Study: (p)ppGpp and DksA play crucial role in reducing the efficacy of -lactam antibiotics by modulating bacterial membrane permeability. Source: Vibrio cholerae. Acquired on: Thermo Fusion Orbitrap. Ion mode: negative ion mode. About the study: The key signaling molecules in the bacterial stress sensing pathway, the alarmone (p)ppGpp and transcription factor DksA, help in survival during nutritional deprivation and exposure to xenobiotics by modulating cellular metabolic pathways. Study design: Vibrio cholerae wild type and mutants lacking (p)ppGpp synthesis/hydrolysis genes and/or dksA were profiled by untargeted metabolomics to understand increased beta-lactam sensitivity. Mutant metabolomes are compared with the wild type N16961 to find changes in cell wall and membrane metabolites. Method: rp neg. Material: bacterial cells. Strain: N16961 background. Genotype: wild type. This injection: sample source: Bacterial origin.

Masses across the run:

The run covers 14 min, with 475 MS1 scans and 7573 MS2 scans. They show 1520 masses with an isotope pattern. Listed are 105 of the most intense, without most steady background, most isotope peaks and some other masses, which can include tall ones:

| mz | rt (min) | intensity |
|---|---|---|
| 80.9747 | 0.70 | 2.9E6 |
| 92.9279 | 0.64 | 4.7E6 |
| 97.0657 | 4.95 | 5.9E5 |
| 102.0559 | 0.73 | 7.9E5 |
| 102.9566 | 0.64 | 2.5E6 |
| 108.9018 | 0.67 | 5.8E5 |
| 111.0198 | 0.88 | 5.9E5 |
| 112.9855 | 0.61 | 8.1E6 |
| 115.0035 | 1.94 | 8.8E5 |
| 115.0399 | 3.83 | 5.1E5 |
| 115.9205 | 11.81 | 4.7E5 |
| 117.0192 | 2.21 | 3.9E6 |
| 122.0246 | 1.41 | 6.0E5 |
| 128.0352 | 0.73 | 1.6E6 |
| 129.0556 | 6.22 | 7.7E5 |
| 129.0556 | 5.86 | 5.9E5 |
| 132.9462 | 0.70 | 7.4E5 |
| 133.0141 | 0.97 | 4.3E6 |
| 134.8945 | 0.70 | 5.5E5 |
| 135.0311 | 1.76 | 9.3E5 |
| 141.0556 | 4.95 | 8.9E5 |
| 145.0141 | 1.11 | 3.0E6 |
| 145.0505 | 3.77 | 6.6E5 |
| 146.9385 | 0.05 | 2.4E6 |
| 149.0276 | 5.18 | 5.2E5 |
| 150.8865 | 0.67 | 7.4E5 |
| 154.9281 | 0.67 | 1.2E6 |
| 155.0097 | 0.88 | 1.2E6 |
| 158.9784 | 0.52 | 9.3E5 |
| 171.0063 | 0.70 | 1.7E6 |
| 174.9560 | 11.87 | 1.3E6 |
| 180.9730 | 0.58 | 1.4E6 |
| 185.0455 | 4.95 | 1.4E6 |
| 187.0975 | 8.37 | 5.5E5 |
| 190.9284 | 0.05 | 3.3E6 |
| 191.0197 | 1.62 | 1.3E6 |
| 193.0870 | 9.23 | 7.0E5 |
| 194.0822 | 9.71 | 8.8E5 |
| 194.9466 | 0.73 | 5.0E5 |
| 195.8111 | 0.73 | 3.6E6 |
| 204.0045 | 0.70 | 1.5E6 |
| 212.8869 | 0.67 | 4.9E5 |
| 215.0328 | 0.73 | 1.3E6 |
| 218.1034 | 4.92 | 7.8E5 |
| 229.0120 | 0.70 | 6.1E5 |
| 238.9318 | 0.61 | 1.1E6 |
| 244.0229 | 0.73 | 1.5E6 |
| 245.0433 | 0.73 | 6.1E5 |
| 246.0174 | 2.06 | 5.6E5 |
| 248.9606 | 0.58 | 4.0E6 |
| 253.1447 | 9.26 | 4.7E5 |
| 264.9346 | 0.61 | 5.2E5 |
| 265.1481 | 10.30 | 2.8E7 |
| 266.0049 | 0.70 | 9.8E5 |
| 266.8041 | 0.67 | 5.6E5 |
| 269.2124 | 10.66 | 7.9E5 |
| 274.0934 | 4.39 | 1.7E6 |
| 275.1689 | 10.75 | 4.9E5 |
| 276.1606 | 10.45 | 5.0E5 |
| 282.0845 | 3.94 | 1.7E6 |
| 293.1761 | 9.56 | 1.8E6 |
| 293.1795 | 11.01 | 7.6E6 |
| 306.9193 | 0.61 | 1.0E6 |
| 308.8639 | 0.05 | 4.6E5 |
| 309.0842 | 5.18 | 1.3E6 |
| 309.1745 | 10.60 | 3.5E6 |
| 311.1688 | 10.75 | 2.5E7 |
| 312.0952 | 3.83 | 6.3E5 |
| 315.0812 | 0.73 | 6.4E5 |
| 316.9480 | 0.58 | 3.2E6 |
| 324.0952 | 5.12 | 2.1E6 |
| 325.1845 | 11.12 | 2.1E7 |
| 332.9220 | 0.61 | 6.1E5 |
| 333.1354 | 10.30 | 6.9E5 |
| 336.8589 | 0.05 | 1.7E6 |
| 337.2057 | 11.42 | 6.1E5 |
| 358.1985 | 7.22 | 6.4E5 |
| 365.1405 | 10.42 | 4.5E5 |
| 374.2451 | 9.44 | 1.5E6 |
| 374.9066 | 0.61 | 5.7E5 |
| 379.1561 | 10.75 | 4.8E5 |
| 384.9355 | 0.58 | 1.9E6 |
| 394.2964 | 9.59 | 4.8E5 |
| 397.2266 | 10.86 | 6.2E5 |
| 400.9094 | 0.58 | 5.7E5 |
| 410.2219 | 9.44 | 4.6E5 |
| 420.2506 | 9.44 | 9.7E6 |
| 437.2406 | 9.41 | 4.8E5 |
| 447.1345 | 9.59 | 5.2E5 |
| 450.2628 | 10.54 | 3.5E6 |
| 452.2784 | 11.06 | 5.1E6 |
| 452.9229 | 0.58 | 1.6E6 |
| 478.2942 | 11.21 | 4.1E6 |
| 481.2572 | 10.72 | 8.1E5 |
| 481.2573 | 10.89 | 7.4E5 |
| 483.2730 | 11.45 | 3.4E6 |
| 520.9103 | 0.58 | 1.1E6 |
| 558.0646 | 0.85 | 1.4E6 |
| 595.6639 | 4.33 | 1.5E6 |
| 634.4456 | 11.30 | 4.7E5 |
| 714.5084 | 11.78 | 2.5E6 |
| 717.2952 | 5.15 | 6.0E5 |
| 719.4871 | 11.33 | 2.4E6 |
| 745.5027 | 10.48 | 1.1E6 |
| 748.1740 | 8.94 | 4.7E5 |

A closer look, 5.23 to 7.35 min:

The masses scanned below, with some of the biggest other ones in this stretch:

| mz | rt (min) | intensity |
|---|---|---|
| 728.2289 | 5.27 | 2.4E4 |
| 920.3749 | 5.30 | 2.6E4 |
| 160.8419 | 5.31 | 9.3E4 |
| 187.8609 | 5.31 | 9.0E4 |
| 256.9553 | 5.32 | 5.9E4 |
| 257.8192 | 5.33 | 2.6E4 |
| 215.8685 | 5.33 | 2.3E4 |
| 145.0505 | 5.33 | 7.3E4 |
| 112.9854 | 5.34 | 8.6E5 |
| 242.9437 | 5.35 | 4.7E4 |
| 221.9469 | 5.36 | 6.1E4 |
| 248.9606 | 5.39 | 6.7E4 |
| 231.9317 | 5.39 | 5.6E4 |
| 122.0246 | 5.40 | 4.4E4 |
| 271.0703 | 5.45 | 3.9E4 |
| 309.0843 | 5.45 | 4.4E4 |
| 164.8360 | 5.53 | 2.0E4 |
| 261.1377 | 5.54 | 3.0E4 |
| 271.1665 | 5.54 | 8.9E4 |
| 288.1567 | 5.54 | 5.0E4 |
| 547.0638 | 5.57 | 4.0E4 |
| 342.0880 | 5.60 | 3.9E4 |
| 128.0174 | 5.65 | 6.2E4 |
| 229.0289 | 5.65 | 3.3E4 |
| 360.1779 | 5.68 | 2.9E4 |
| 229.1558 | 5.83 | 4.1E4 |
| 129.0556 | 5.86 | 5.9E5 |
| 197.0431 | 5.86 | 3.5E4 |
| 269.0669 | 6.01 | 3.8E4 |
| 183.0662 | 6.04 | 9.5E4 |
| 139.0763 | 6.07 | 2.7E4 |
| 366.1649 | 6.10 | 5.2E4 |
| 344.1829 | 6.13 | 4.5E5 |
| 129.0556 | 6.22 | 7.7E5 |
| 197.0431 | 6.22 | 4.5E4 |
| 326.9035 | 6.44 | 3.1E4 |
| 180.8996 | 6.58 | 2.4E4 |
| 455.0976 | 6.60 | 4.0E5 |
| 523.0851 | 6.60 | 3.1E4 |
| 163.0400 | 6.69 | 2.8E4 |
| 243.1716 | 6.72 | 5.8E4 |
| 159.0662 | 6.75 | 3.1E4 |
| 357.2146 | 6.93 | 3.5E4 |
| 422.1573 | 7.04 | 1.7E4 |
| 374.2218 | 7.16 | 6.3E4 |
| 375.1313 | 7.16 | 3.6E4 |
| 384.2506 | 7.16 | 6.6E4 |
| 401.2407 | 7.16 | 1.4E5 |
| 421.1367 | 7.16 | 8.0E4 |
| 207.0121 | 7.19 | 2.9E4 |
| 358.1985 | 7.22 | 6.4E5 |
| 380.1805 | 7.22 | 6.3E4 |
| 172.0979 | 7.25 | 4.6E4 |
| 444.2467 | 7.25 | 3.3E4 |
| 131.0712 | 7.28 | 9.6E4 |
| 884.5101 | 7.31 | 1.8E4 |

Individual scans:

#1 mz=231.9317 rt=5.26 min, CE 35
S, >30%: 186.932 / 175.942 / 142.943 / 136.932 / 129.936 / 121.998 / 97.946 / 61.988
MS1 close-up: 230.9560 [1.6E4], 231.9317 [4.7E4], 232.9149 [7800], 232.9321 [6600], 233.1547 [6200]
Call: Likely inorganic or metal-containing ion. Estimated probability 0.80.

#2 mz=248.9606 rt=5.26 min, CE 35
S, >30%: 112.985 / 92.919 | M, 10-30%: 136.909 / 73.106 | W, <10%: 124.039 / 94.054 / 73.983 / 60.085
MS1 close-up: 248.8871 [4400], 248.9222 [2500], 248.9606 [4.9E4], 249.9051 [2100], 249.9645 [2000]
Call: Likely inorganic or metal-containing ion. A better scan would help confirm this. Estimated probability 0.78.

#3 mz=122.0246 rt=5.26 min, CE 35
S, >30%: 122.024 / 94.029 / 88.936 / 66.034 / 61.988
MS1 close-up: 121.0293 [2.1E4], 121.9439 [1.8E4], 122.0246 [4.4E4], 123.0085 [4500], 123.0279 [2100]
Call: Best ion formula, uncertain: C6H4NO2-. A better scan would help confirm this.

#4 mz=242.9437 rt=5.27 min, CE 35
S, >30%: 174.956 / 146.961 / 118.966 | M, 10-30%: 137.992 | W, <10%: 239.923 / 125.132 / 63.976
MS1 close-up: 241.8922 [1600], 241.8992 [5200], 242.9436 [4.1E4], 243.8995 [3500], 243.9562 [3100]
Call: Likely inorganic or metal-containing ion. Estimated probability 0.80.

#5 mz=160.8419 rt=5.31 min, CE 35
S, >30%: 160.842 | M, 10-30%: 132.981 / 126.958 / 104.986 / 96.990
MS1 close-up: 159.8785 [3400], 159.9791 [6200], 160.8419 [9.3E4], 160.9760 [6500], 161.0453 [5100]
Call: Likely inorganic or metal-containing ion. A better scan would help confirm this. Estimated probability 0.78.

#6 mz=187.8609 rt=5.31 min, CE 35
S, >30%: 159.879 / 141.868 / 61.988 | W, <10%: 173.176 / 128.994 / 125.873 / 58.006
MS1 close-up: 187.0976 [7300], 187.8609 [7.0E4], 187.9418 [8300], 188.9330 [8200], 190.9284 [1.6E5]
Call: Likely inorganic or metal-containing ion. A better scan would help confirm this. Estimated probability 0.78.

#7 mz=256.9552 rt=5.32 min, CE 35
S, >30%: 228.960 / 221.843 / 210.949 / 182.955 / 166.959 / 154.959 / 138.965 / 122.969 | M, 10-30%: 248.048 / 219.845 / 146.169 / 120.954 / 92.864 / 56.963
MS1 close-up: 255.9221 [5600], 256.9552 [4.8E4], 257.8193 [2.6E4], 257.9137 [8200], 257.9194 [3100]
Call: Likely inorganic or metal-containing ion. Estimated probability 0.80.

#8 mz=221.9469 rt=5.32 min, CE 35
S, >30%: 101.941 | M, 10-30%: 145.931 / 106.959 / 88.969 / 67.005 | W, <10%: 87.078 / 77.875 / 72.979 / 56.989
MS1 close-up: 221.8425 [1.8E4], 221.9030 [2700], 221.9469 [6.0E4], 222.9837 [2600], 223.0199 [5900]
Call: Likely iron adduct ion: FeC4H6O7-. Estimated probability 0.75.

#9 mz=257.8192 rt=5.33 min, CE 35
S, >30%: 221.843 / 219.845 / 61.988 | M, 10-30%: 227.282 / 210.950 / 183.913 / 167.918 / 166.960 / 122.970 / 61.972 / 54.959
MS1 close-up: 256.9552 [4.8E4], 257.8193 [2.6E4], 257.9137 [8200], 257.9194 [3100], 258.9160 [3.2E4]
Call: Likely inorganic or metal-containing ion. Estimated probability 0.65.

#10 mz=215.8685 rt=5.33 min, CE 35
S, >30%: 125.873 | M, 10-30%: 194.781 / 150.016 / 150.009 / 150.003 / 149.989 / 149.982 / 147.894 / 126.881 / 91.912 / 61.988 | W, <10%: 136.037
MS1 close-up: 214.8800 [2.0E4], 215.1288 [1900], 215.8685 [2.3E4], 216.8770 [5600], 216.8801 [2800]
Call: Likely inorganic or metal-containing ion. Estimated probability 0.80.

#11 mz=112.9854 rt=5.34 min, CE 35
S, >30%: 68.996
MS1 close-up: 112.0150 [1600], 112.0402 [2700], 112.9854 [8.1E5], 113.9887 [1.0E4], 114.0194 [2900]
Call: [M-H]- of C2HF3O2, probably Trifluoroacetic acid, O=C(O)C(F)(F)F. A better scan would help confirm this. Estimated probability 0.76.
Candidates for C2HF3O2 [M-H]-, with the chance of each: Trifluoroacetic acid, O=C(O)C(F)(F)F (0.76); other (0.24)

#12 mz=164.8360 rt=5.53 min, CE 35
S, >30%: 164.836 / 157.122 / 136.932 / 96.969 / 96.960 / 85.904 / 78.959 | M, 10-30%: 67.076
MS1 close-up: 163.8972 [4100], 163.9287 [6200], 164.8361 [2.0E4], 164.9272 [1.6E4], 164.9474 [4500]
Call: Likely inorganic or metal-containing ion. Estimated probability 0.80. The spectrum may be mixed.

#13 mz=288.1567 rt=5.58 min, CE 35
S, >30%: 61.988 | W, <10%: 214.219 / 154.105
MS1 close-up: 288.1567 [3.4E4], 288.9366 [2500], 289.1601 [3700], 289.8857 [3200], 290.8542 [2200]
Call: Best ion formula, uncertain: C12H22N3O5-. Estimated probability 0.71.

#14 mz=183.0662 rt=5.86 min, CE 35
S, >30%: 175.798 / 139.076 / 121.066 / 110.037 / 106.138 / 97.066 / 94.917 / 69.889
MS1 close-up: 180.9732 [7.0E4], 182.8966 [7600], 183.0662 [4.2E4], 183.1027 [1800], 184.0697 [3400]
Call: Composition C9H11O4-; not identified further. Estimated probability 0.94.
Candidates for C9H12O4 [M-H]-, with the chance of each: CC1=CCC(C(=O)O)C(C(=O)O)C1 (0.10); 3,6-dimethyl-2,4-dioxocyclohexane-1-carboxylic acid, CC1C(=O)CC(C)C(C(=O)O)C1=O (0.04); 2-(3-methylpenta-2,4-dienyl)propanedioic acid, C=CC(C)=CCC(C(=O)O)C(=O)O (0.03); other (0.83)

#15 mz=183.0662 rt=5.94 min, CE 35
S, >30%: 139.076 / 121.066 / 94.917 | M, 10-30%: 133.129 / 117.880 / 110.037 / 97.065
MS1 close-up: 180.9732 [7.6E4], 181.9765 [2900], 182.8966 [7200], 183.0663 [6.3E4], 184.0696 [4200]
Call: Likely formula C9H12O4 ([M-H]-, ion C9H11O4-). Estimated probability 0.96.

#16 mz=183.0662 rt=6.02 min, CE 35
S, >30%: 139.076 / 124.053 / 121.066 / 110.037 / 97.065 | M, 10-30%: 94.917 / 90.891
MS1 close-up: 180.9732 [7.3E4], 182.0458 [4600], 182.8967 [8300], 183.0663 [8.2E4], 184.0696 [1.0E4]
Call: Likely formula C9H12O4 ([M-H]-, ion C9H11O4-). Estimated probability 0.97.

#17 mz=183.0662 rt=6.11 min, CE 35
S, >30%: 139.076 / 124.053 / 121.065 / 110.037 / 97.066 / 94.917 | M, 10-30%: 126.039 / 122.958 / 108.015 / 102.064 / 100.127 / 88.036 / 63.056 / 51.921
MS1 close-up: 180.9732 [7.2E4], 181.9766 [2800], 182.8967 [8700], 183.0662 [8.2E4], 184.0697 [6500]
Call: Best ion formula, uncertain: C9H11O4-. A better scan would help confirm this. Estimated probability 0.86.

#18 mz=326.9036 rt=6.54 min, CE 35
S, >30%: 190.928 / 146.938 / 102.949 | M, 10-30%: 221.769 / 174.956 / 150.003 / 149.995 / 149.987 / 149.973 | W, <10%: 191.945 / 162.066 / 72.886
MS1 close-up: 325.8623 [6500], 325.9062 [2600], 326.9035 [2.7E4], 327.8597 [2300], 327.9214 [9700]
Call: Likely inorganic or metal-containing ion. Estimated probability 0.80.

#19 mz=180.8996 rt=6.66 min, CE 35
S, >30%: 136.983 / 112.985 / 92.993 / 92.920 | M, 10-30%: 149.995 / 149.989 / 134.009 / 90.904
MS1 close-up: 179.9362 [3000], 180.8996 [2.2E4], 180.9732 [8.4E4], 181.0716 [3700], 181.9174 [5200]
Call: Likely inorganic or metal-containing ion. Estimated probability 0.80. The spectrum may be mixed.

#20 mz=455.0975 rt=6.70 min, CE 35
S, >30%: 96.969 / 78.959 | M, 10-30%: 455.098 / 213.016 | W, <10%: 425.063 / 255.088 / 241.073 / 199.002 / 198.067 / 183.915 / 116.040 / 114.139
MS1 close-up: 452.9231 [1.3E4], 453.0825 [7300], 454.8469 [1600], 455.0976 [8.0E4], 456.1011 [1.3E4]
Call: Diagnostic: 96.969 dihydrogen phosphate, 78.959 metaphosphate. flavin mononucleotide, C17H21N4O9P, [M-H]-, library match (level 2). SMILES Cc1cc2nc3c(O)nc(=O)nc-3n(CC(O)C(O)C(O)COP(=O)(O)O)c2cc1C. Compound class: Nucleosides, nucleotides, and analogues / Flavin nucleotides.

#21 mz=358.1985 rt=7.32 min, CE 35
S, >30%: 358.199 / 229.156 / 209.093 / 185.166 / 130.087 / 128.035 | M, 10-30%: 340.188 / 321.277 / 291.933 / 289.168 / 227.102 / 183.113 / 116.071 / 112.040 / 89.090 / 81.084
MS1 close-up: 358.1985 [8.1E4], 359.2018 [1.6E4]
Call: Likely formula C16H29N3O6 ([M-H]-, ion C16H28N3O6-). Estimated probability 0.96. Likely class: Carboxylic acids and derivatives.
Candidates for C16H29N3O6 [M-H]-, with the chance of each: Glu-Val-Ile, CCC(C)C(NC(=O)C(NC(=O)C(N)CCC(=O)O)C(C)C)C(=O)O (0.10); Glu-Val-Leu, CC(C)CC(NC(=O)C(NC(=O)C(N)CCC(=O)O)C(C)C)C(=O)O (0.10); other (0.80)

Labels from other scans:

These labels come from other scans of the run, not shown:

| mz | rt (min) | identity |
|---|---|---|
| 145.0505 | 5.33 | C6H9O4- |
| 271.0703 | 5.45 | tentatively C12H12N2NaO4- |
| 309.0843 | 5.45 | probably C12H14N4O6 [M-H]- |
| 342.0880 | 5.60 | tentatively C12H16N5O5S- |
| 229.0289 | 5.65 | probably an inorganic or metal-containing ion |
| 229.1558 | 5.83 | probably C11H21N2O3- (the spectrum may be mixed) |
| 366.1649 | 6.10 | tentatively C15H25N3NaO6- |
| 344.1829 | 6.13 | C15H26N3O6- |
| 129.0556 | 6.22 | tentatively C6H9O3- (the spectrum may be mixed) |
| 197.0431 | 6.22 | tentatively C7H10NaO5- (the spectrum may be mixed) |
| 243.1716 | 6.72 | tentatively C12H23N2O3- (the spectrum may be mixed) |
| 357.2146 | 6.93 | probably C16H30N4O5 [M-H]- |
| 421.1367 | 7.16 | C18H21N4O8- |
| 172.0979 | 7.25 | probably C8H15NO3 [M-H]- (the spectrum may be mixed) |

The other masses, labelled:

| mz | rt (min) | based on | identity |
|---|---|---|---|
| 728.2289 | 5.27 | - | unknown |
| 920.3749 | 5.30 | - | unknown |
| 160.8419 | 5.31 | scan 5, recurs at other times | probably an inorganic or metal-containing ion (perhaps background, or a peak's tail) |
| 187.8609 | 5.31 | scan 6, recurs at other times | probably an inorganic or metal-containing ion (perhaps background, or a peak's tail) |
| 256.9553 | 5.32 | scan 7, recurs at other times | probably an inorganic or metal-containing ion (perhaps background, or a peak's tail) |
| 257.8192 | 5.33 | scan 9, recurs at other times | probably an inorganic or metal-containing ion (perhaps background, or a peak's tail) |
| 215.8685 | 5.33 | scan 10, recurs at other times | probably an inorganic or metal-containing ion (perhaps background, or a peak's tail) |
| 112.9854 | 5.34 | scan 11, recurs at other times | likely Trifluoroacetic acid, C2HF3O2 [M-H]-, usually a lab contaminant (perhaps background, or a peak's tail) |
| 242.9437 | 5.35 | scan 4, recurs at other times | probably an inorganic or metal-containing ion (perhaps background, or a peak's tail) |
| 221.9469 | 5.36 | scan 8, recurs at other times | probably an iron adduct ion (perhaps background, or a peak's tail) |
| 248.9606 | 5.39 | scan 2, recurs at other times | probably an inorganic or metal-containing ion (perhaps background, or a peak's tail) |
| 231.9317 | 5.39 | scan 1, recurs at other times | probably an inorganic or metal-containing ion (perhaps background, or a peak's tail) |
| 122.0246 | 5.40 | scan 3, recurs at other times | tentatively C6H4NO2- (perhaps background, or a peak's tail) |
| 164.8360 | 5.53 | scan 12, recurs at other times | probably an inorganic or metal-containing ion (perhaps background, or a peak's tail) |
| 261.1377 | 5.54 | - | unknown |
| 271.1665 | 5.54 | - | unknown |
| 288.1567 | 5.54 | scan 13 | tentatively C12H22N3O5- |
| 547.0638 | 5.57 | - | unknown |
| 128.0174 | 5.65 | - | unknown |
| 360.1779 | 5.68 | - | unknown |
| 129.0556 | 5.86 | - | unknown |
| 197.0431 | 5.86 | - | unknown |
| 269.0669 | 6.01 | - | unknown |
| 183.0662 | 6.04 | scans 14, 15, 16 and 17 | probably C9H12O4 [M-H]- |
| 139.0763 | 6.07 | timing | probably an in-source fragment of the molecule that gives 183.0662 (C9H12O4) |
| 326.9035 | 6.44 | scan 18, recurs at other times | probably an inorganic or metal-containing ion (perhaps background, or a peak's tail) |
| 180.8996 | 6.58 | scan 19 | probably an inorganic or metal-containing ion |
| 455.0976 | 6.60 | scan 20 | putatively flavin mononucleotide, C17H21N4O9P [M-H]- |
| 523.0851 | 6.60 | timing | probably [M-H+HCOONa]- of the molecule that gives 455.0976 (putatively flavin mononucleotide) |
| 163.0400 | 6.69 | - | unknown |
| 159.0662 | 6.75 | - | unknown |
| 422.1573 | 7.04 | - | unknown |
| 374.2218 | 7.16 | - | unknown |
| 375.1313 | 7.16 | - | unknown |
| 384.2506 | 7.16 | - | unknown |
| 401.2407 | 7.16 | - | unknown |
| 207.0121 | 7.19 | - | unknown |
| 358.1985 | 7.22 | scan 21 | probably C16H29N3O6 [M-H]- |
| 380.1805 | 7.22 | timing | probably [M+Na-2H]- of the molecule that gives 358.1985 (C16H29N3O6) |
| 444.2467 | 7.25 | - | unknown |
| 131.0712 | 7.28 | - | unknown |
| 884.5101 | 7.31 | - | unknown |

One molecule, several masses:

- At 6.04 min, 2 masses probably come from one molecule, C9H12O4: 183.0662 [M-H]- and 139.0763 fragment.
- At 6.60 min, 2 masses probably come from one molecule, putatively flavin mononucleotide (C17H21N4O9P): 455.0976 [M-H]- and 523.0851 [M-H+HCOONa]-.
- At 7.22 min, 2 masses probably come from one molecule, C16H29N3O6: 358.1985 [M-H]- and 380.1805 [M+Na-2H]-.